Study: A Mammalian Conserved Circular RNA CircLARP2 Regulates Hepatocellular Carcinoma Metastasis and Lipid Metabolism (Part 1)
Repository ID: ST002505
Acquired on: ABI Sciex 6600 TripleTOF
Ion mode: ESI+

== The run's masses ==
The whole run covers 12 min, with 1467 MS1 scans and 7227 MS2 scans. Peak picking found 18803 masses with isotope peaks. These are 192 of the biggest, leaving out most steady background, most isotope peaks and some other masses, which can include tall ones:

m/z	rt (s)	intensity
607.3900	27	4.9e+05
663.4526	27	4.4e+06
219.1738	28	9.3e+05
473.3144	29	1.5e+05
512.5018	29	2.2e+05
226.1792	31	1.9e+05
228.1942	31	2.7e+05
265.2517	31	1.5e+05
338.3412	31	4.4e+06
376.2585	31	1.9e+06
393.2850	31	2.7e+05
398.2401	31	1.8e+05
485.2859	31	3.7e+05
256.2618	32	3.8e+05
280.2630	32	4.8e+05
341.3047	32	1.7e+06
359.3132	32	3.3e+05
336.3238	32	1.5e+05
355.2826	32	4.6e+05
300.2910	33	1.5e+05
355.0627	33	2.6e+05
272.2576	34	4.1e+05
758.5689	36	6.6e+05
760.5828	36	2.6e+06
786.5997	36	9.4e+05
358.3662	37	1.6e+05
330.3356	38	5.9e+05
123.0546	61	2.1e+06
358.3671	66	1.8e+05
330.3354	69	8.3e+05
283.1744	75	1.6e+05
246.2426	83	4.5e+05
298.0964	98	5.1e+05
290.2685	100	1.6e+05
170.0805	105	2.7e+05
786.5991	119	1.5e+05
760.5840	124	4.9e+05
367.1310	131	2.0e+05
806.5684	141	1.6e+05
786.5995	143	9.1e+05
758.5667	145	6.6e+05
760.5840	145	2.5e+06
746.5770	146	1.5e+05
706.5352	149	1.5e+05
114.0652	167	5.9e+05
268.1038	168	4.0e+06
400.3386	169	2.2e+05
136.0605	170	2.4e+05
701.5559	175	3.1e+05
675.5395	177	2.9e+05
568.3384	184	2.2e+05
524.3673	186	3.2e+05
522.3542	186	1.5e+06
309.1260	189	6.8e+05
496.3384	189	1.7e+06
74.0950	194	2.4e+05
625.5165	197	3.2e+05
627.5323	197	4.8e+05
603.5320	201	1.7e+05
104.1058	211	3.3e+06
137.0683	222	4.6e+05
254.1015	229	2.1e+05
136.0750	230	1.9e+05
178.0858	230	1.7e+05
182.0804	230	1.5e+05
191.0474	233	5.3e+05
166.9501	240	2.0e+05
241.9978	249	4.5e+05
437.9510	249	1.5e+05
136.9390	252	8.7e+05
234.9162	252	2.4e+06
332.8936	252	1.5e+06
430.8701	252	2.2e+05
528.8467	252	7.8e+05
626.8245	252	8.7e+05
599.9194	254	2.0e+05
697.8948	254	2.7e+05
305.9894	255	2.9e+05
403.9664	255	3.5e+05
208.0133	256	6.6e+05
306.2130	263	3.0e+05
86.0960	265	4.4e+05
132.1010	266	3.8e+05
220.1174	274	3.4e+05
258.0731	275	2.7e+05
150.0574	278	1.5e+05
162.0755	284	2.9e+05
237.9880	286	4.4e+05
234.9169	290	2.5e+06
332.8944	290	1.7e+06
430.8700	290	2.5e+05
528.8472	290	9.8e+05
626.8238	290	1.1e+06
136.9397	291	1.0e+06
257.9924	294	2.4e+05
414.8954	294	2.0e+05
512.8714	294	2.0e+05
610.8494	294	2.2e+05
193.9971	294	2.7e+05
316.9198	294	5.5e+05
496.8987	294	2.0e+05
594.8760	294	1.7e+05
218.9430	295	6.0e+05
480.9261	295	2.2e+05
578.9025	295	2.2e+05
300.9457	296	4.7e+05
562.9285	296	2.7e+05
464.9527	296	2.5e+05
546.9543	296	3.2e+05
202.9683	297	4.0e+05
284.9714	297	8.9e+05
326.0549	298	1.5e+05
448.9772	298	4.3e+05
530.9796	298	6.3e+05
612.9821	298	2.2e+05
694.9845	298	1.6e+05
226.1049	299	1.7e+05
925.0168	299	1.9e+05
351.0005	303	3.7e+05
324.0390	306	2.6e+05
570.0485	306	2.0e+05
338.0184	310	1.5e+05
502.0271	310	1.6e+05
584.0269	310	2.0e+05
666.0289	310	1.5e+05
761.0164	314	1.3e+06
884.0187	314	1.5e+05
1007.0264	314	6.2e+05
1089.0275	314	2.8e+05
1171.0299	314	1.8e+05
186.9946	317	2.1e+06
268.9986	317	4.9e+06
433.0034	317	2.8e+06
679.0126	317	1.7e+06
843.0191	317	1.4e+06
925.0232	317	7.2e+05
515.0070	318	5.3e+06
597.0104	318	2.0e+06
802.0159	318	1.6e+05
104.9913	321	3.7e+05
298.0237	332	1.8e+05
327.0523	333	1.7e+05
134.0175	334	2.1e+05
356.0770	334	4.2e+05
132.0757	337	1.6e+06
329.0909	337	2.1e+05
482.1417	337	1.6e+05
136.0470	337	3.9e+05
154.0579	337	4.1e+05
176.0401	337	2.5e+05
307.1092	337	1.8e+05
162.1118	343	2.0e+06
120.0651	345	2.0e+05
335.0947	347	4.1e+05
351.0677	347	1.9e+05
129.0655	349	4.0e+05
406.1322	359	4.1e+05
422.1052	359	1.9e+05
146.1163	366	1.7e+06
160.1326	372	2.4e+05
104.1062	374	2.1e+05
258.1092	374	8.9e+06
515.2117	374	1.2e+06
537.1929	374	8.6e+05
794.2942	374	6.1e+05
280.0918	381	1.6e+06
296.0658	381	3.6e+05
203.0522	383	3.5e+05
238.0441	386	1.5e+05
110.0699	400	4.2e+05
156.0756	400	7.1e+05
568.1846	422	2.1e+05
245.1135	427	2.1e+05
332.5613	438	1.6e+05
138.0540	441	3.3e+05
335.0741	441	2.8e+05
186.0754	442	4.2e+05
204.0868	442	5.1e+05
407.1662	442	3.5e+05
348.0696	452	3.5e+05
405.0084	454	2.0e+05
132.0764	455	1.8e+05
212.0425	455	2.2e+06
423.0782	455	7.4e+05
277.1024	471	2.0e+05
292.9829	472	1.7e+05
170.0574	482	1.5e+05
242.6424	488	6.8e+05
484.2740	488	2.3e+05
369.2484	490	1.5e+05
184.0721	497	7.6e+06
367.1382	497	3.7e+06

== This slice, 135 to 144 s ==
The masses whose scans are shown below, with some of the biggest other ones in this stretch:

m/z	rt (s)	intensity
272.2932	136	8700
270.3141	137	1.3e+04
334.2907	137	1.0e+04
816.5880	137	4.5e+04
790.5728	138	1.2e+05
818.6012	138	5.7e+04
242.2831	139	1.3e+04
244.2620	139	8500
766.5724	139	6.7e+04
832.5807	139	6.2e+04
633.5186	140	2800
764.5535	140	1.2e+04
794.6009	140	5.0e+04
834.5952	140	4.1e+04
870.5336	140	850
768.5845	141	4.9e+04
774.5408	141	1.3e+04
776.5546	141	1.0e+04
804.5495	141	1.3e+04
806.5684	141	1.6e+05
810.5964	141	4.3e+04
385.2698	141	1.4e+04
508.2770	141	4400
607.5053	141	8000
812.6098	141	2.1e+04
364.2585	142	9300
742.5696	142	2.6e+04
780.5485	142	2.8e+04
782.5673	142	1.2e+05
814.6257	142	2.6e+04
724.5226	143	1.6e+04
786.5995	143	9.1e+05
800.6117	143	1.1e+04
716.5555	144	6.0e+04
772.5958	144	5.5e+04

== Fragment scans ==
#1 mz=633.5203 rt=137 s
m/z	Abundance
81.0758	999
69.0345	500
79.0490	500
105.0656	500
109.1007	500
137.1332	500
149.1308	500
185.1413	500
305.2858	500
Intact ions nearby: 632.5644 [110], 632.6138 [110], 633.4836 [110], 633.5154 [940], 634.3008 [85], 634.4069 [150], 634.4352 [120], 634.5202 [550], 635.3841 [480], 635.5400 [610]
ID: Best ion formula, uncertain: C43H69O3+.

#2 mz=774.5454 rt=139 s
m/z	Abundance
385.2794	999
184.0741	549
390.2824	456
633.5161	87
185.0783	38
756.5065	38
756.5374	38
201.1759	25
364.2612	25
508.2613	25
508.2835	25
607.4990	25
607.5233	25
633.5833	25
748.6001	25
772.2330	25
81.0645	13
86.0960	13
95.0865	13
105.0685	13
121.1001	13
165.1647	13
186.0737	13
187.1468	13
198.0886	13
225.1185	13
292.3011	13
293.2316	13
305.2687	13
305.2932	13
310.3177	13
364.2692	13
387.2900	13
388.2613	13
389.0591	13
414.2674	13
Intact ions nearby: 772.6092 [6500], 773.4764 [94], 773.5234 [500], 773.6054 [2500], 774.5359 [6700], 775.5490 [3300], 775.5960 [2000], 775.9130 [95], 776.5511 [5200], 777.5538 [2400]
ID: The ion is C45H77NO7P+.

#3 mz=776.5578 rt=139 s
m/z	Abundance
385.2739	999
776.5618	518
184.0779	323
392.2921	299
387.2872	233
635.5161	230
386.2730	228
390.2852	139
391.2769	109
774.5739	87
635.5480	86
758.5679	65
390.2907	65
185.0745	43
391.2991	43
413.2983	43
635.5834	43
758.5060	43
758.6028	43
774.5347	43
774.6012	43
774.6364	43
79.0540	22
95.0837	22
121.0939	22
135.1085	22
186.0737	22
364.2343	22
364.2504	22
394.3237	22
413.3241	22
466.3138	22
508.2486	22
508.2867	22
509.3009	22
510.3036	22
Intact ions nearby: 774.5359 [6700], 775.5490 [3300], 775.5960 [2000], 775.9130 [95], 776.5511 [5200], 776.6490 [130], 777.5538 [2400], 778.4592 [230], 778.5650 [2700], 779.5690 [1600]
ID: Best ion formula, uncertain: C45H79NO7P+. (p = 0.89). Likely class: Glycerophospholipids.
Fragment ions: m/z 776.5618 C45H79NO7P+ (precursor); m/z 635.5480 C40H76O3P+; m/z 635.5161 C39H72O4P+; m/z 387.2872 C25H39O3+; m/z 385.2739 C25H37O3+

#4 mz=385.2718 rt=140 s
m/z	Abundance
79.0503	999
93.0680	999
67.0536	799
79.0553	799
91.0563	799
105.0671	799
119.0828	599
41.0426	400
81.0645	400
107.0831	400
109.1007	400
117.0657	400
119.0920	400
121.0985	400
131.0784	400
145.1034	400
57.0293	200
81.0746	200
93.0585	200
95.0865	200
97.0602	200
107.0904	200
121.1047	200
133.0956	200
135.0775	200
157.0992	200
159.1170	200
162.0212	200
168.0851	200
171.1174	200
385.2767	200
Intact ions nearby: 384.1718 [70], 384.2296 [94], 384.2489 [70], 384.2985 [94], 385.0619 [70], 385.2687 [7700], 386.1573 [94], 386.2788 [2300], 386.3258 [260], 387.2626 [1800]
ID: Best ion formula, uncertain: C25H37O3+. Some main peaks are unassigned, so the spectrum may be mixed.

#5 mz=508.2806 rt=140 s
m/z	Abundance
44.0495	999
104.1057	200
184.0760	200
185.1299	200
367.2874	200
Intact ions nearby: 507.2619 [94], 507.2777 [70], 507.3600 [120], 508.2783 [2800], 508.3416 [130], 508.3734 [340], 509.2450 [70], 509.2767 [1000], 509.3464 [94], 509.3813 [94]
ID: Fragments with one fitting formula: 104.1057 C5H14NO+, 44.0495 C2H6N+. Commonly read as 104.1057 (choline), though other structures fit.

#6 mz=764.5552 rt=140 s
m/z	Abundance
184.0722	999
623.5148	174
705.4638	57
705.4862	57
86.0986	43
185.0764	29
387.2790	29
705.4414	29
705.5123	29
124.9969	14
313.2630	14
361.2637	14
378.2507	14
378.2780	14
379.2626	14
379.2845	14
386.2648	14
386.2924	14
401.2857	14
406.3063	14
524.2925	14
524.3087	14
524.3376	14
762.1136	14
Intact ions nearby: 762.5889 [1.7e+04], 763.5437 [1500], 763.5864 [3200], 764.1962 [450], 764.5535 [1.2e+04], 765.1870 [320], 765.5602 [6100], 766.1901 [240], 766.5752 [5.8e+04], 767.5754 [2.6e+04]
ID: Lipid PC O-36:6 (C44H78NO7P, [M+H]+); chains and positions are not fixed. (p = 1.00).
Fragment ions: m/z 705.4862 C41H70O7P+ loss of C3H9N; m/z 623.5148 C38H72O4P+; m/z 184.0722 C5H15NO4P+

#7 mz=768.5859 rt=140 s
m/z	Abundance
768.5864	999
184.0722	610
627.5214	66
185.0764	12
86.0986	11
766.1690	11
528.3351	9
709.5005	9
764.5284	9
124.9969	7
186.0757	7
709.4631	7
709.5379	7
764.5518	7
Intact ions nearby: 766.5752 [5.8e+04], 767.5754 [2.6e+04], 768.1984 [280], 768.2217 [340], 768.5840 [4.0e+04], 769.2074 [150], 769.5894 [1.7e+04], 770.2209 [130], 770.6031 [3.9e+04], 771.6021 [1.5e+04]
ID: Lipid: PC O-36:4 (C44H82NO7P, [M+H]+).
Fragment ions: m/z 768.5864 C44H83NO7P+ (precursor); m/z 184.0722 C5H15NO4P+

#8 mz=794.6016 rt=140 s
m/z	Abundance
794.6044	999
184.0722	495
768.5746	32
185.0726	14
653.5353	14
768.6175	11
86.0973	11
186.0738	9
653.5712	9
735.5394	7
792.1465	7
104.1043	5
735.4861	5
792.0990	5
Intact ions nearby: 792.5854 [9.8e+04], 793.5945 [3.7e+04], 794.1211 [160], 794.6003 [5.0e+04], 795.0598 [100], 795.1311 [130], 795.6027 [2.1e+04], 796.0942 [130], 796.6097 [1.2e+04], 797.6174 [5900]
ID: Level 3: PC O-38:5 | C46H84NO7P | [M+H]+.
Fragment ions: m/z 794.6044 C46H85NO7P+ (precursor); m/z 184.0722 C5H15NO4P+

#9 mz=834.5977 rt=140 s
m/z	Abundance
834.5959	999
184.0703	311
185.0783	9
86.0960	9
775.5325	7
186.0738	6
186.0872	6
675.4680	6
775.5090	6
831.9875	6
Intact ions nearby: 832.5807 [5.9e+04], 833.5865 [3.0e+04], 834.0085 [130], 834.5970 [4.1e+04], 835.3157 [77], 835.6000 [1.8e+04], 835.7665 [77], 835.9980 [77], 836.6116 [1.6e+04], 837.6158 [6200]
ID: Best ion formula, uncertain: C48H83NO8P+. The selected precursor is its M+2 isotope peak.

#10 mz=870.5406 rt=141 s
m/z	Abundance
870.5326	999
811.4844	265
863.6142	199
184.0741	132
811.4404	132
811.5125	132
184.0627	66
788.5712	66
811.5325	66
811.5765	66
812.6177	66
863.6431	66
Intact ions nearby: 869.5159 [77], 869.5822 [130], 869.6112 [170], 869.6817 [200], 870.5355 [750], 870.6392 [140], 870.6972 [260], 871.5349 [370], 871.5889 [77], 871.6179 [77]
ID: Best ion formula, uncertain: C48H82KNO8P+. This ion alone may not settle the call.

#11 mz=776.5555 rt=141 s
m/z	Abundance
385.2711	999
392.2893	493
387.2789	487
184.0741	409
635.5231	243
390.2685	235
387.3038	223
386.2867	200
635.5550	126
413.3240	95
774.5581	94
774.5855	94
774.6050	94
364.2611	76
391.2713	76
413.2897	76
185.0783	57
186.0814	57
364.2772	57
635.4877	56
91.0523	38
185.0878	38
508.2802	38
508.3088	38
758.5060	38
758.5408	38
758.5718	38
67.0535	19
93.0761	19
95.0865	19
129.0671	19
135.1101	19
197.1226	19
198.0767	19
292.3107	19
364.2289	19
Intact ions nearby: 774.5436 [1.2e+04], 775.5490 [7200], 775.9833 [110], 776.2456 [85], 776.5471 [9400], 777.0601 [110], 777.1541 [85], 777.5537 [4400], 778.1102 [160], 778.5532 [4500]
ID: The ion is C45H79NO7P+. (p = 0.92). Likely class: Glycerophospholipids.
Fragment ions: m/z 392.2893 C20H43NO4P+

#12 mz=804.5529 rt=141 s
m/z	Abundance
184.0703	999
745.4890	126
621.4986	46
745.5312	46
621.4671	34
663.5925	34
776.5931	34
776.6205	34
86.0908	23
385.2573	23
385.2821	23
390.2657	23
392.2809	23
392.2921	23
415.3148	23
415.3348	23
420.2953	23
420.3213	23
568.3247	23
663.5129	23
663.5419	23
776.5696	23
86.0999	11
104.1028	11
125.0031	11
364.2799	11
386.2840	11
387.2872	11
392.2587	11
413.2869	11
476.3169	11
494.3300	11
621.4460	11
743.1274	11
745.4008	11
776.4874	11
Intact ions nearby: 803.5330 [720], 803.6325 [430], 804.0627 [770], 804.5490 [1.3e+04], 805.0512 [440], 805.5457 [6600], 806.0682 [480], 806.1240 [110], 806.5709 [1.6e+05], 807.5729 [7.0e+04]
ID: The ion is C46H79NO8P+. This scan alone may not settle the call.

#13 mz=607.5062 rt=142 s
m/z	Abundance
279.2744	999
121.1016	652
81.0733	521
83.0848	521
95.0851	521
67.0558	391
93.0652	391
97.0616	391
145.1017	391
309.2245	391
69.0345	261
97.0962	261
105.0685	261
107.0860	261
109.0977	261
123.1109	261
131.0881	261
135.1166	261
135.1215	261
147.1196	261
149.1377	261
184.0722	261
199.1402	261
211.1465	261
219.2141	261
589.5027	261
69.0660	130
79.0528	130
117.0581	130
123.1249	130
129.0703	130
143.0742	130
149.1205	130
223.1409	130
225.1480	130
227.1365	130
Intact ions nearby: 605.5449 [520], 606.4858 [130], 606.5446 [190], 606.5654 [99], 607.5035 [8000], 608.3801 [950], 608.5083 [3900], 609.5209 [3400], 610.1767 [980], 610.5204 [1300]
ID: Fragments with one fitting formula: 145.1017 C11H13+, 135.1166 C10H15+, 129.0703 C10H9+, 121.1016 C9H13+, 107.0860 C8H11+, 95.0851 C7H11+, 83.0848 C6H11+, 69.0345 C4H5O+.

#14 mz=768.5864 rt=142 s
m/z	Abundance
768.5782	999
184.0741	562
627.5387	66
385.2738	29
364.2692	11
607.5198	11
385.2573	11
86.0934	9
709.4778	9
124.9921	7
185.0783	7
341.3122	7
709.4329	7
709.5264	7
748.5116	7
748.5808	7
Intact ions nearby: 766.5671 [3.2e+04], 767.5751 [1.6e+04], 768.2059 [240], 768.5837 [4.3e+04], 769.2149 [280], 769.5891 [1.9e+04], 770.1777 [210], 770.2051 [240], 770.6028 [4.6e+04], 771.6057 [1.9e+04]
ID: ether phosphatidylcholine; PC O-36:4; C44H82NO7P; [M+H]+.
Fragment ions: m/z 385.2738 C25H37O3+

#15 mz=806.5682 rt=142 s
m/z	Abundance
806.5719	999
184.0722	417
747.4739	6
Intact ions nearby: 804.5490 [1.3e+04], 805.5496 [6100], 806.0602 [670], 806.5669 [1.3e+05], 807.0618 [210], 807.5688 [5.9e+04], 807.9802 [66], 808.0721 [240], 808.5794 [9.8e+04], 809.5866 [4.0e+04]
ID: Likely formula C46H80NO8P ([M+H]+, ion C46H81NO8P+). (p = 0.88). Likely class: Glycerophospholipids. This scan alone may not settle the call.
Fragment ions: m/z 806.5719 C46H81NO8P+ (precursor); m/z 184.0722 C5H15NO4P+

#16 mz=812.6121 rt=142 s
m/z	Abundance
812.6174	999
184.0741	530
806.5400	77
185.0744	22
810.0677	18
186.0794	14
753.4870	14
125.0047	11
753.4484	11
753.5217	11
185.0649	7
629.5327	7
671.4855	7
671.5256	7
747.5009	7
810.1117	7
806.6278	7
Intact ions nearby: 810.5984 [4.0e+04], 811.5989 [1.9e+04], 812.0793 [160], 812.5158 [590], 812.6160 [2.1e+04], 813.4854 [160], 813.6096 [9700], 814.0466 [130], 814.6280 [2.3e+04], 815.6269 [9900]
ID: Level 3: PC 38:3 | C46H86NO8P | [M+H]+.

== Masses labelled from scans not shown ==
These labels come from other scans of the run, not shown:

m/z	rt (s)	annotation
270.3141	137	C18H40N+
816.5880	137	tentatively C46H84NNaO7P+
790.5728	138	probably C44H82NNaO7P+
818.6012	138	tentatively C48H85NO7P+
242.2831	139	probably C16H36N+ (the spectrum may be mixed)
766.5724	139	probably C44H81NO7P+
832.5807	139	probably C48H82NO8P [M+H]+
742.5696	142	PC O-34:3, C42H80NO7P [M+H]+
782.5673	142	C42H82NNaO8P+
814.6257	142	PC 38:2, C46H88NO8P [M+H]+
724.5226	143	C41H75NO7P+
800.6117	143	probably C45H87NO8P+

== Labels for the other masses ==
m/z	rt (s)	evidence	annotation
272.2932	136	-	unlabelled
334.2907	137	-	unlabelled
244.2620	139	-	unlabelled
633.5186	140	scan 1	tentatively C43H69O3+
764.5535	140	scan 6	PC O-36:6, C44H78NO7P [M+H]+
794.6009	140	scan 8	PC O-38:5, C46H84NO7P [M+H]+
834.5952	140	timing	probably [M+Na]+ of the molecule that gives 812.6098 (PC 38:3)
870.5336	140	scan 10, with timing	probably [M+K]+ of the molecule that gives 832.5807 (C48H82NO8P)
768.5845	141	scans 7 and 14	PC O-36:4, C44H82NO7P [M+H]+
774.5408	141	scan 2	probably C45H77NO7P+
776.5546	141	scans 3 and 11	tentatively C45H79NO7P+
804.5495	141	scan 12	probably C46H79NO8P+
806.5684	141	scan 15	probably C46H80NO8P [M+H]+
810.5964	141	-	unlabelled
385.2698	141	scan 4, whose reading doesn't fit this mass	unlabelled
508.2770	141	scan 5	unlabelled
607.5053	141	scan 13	unlabelled
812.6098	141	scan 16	PC 38:3, C46H86NO8P [M+H]+
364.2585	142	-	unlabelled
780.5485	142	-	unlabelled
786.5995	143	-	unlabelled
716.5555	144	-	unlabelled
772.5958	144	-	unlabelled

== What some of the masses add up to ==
- At 139 s, 2 masses probably come from one molecule, C48H82NO8P: 832.5807 [M+H]+ and 870.5336 [M+K]+.
- At 141 s, 2 masses probably come from one molecule, PC 38:3 (C46H86NO8P): 812.6098 [M+H]+ and 834.5952 [M+Na]+.